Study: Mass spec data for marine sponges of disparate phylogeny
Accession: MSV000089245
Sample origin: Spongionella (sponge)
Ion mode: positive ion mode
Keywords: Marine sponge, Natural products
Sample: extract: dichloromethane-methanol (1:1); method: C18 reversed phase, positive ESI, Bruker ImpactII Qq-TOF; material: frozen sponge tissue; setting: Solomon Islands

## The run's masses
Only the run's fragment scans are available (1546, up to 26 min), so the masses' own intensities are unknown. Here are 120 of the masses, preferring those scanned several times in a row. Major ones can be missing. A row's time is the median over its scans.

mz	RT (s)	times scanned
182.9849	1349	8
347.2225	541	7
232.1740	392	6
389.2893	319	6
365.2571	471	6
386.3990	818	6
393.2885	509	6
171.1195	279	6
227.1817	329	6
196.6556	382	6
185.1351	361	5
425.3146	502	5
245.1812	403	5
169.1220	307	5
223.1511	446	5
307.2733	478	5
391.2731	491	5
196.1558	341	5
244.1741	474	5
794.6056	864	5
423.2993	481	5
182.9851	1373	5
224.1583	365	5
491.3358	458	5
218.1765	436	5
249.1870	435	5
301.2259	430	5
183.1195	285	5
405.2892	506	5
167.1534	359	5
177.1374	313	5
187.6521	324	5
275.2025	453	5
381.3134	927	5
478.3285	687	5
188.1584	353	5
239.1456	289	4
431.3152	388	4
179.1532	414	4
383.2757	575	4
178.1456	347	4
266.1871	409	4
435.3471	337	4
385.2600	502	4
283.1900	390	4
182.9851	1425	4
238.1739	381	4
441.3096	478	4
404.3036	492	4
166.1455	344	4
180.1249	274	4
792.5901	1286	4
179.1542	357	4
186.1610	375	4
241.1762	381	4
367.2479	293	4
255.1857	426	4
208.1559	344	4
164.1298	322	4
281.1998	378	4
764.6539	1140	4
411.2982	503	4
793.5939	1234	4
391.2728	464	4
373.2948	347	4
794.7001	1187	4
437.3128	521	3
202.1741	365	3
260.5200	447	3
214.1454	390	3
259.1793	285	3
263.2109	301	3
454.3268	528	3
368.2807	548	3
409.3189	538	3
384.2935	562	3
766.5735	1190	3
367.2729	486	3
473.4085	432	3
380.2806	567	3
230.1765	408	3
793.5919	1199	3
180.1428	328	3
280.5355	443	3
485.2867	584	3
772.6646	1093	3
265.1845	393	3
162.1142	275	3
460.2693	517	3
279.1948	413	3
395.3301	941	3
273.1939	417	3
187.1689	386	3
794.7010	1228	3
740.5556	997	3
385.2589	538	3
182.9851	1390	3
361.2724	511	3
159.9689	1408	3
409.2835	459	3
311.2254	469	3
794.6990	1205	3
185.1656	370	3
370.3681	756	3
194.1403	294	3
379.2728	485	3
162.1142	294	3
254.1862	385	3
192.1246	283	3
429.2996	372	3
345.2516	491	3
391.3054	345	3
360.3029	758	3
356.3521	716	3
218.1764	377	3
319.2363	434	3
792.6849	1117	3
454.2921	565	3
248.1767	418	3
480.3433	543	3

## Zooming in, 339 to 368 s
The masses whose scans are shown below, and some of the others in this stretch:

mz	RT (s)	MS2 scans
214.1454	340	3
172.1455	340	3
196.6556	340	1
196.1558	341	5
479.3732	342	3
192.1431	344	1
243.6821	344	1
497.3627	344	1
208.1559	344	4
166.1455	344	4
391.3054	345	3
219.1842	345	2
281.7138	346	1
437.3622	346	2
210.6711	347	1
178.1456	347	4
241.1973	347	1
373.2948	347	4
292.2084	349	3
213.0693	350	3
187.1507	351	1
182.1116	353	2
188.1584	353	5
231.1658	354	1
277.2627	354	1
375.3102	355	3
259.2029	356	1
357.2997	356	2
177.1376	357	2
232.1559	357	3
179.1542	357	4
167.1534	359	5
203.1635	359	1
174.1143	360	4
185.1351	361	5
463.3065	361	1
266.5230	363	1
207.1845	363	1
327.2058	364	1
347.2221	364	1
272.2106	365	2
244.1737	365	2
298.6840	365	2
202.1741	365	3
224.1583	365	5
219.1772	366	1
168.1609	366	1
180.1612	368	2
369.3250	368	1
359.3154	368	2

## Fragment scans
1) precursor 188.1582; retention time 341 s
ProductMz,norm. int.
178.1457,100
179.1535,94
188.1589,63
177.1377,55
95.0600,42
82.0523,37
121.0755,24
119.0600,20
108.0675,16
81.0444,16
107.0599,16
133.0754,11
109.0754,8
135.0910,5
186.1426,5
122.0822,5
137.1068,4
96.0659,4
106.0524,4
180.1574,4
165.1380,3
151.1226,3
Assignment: Not annotated.

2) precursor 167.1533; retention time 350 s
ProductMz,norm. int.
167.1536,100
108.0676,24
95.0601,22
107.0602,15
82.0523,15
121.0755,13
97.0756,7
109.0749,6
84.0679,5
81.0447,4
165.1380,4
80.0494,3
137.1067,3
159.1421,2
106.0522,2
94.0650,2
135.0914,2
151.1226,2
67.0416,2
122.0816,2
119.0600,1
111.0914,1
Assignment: Ion formula probably C10H19N2+.

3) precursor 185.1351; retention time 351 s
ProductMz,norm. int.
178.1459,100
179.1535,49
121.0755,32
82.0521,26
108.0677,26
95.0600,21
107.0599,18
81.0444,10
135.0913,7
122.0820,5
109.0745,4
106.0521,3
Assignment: No annotation.

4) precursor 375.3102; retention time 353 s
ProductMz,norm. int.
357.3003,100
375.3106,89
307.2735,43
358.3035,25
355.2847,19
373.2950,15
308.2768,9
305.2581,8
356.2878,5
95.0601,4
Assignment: Mass differences fit H2O to 357.3003. Ion formula probably C22H39N4O+. This ion alone may not settle the call.

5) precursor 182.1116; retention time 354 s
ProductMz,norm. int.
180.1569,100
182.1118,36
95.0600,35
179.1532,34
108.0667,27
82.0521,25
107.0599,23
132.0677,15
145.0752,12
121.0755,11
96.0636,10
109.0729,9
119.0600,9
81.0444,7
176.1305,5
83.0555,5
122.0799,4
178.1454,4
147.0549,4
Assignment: No confident match or formula.

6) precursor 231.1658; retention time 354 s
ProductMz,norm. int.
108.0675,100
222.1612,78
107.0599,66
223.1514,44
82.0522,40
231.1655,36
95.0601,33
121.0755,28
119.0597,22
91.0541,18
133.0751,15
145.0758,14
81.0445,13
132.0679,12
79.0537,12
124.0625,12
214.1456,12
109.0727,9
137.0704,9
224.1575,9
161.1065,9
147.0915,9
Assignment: Unknown.

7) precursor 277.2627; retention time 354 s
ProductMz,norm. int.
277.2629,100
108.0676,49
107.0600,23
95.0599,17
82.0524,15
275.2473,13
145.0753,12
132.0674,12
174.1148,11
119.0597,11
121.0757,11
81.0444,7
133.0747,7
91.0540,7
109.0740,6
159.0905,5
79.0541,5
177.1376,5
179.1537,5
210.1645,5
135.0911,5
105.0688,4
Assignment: Low-mass fragments fit 107.0600 C6H7N2+, 95.0599 C5H7N2+, 91.0540 C7H7+, 81.0444 C4H5N2+, 79.0541 C6H7+. Formula candidates: C18H33N2+ 0.40.

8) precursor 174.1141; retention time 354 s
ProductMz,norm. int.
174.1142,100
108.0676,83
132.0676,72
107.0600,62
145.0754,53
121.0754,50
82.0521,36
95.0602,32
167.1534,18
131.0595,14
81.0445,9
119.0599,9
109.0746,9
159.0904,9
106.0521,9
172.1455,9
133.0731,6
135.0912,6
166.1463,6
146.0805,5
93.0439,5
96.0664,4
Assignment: Mass differences fit C5H8 to 106.0521. Low-mass fragments fit 119.0599 C7H7N2+, 107.0600 C6H7N2+, 95.0602 C5H7N2+.

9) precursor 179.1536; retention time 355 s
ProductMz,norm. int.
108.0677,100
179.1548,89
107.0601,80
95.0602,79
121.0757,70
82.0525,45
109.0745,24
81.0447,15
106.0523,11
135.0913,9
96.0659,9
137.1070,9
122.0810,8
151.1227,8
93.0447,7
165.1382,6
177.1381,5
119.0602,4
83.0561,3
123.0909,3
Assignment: C11H19N2+; most likely C11H18N2 as [M+H]+. No structure assigned.
Candidates for C11H18N2 [M+H]+, with the chance of each:
- 5% 2-heptylpyrazine, CCCCCCCc1cnccn1
- 5% 2-[(E)-oct-1-enyl]-1H-imidazole, CCCCCCC=Cc1ncc[nH]1
- 90% other

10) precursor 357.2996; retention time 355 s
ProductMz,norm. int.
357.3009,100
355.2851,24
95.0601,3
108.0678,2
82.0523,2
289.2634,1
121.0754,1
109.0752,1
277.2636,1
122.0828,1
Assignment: C22H37N4+; most likely C22H36N4 as [M+H]+. No structure assigned.

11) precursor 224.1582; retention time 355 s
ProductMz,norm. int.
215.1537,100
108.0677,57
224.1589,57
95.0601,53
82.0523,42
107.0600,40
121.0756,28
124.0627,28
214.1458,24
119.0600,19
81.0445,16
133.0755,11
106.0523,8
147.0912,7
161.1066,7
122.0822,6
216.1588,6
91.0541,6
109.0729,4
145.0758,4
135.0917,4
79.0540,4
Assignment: No annotation.

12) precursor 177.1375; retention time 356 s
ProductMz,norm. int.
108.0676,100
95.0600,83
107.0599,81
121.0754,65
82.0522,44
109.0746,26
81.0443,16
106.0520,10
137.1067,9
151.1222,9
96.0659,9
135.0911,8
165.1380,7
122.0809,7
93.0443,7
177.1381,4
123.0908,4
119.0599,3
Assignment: Assigned ions: 107.0599 C6H7N2+, 95.0600 C5H7N2+. Composition C11H17N2+; not identified further.

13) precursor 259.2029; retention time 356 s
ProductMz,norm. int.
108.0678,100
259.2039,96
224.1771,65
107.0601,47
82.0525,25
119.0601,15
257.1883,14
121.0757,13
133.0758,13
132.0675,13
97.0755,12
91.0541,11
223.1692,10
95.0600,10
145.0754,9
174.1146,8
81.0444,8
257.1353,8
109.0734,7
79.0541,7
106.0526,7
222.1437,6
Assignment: Low-mass fragments fit 97.0755 C5H9N2+, 79.0541 C6H7+.

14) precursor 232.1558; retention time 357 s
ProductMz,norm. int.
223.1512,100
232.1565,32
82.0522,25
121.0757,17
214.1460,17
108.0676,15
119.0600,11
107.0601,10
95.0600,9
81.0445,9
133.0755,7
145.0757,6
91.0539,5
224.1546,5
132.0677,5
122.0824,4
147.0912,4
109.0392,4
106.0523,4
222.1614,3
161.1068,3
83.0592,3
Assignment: Mass differences fit H2O to 214.1460. Low-mass fragments fit 119.0600 C7H7N2+, 107.0601 C6H7N2+, 95.0600 C5H7N2+, 81.0445 C4H5N2+.

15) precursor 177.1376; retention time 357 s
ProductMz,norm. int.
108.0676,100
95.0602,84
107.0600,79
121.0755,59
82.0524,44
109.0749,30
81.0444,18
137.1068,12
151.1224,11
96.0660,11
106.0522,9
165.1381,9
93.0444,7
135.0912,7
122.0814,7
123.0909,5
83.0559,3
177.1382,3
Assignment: Composition C11H17N2+; not identified further.

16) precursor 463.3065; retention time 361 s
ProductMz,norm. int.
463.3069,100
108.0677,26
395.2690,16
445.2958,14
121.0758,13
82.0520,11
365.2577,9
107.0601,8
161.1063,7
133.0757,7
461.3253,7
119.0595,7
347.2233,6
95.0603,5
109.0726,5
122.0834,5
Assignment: Mass differences fit H2O to 445.2958. Ion formula probably C28H39N4O2+.
Candidates for C28H38N4O2 [M+H]+, with the chance of each:
- 24% Cc1ccc(C(=NO)C2CCCC(CC(=O)C3CCN(Cc4ccnc(N)c4)CC3)CC2)cc1
- 5% CC(C)CC(C(=O)NCC#N)c1cccc(-c2ccc(N3CCN(CC(C)(C)O)CC3)cc2)c1
- 71% other

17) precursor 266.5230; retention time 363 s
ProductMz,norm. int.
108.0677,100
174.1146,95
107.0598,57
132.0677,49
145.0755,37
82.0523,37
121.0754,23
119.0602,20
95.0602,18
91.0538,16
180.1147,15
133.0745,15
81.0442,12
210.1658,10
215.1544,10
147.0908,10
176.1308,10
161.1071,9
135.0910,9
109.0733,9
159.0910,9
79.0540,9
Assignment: Unassigned.

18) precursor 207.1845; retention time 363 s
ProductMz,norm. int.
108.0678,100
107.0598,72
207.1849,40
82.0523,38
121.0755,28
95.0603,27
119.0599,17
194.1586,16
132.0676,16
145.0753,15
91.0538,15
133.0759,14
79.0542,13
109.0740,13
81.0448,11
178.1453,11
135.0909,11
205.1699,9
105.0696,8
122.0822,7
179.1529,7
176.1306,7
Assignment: Composition C13H23N2+; not identified further.

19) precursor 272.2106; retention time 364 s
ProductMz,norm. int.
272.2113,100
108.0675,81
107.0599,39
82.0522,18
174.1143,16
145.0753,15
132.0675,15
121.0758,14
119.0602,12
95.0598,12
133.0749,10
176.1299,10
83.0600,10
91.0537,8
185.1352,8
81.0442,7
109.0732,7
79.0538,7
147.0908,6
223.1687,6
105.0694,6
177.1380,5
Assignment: Low-mass fragments fit 107.0599 C6H7N2+, 105.0694 C8H9+, 91.0537 C7H7+, 83.0600 C4H7N2+, 79.0538 C6H7+. Formula candidates: C17H26N3+ 0.22.

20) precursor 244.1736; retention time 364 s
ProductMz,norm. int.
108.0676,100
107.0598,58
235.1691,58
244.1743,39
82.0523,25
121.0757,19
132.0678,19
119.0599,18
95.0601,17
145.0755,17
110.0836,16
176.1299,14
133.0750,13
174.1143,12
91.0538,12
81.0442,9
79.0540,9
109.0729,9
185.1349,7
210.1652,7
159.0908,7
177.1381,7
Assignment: Unassigned.

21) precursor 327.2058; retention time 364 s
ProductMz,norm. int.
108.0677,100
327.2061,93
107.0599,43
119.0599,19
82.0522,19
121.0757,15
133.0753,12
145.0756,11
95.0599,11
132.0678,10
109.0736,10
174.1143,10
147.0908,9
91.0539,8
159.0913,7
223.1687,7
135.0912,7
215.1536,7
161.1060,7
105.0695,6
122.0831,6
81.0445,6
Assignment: C20H27N2O2+; most likely C20H26N2O2 as [M+H]+. No structure assigned.

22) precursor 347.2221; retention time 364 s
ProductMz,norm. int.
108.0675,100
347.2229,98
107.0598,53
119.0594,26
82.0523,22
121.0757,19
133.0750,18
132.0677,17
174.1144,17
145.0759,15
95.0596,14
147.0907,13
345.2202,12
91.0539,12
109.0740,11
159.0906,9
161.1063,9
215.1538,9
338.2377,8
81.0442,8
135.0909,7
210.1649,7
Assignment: Formula candidates: C22H27N4+ 0.51. If C22H27N4+: assigned product ions: 119.0594 C7H7N2+, 107.0598 C6H7N2+, 95.0596 C5H7N2+, 91.0539 C7H7+.

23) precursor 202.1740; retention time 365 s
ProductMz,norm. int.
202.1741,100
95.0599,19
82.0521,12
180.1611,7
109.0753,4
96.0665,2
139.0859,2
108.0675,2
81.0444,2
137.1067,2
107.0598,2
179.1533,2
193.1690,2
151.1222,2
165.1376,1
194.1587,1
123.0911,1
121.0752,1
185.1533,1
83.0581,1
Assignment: No confident match or formula.

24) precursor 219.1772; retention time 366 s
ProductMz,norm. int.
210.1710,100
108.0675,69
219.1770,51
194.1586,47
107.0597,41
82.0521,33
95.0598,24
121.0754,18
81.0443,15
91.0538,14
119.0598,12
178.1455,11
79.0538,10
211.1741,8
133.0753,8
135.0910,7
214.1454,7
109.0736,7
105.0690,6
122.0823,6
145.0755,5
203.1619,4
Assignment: No confident match or formula.

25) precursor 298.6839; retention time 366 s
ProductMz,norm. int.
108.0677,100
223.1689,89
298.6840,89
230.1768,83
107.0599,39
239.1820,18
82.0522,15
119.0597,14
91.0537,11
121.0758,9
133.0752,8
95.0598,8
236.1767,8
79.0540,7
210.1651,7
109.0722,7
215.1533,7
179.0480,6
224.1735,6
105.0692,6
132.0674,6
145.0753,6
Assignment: Low-mass fragments fit 91.0537 C7H7+, 79.0540 C6H7+.

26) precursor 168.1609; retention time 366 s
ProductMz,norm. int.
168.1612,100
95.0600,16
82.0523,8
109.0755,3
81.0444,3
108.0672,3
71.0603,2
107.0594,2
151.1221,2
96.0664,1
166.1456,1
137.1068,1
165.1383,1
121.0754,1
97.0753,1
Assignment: Unassigned.

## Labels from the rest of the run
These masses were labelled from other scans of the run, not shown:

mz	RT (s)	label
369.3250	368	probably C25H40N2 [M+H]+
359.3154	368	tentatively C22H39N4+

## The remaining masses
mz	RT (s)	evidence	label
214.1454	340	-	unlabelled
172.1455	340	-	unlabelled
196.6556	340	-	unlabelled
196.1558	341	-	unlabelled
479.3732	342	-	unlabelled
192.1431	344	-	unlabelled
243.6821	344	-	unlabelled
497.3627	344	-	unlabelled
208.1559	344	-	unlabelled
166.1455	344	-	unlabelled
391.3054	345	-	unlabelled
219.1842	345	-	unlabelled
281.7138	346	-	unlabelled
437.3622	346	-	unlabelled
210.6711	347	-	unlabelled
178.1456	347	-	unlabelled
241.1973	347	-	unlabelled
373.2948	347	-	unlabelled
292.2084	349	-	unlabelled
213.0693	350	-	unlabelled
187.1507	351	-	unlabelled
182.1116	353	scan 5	unlabelled
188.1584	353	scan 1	unlabelled
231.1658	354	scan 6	unlabelled
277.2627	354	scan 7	unlabelled
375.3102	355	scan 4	tentatively C22H39N4O+
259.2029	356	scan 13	unlabelled
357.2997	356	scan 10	probably C22H36N4 [M+H]+
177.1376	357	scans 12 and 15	C11H17N2+
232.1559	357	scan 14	unlabelled
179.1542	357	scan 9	probably C11H18N2 [M+H]+
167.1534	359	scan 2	tentatively C10H19N2+
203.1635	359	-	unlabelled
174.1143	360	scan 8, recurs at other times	unlabelled (perhaps background, or a peak's tail)
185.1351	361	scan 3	unlabelled
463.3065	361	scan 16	tentatively C28H39N4O2+
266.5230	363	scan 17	unlabelled
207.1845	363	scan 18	C13H23N2+
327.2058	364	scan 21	probably C20H26N2O2 [M+H]+
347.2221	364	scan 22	unlabelled
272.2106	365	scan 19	unlabelled
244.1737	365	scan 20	unlabelled
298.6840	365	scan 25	unlabelled
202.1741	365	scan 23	unlabelled
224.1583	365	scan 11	unlabelled
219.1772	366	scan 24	unlabelled
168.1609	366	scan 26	unlabelled
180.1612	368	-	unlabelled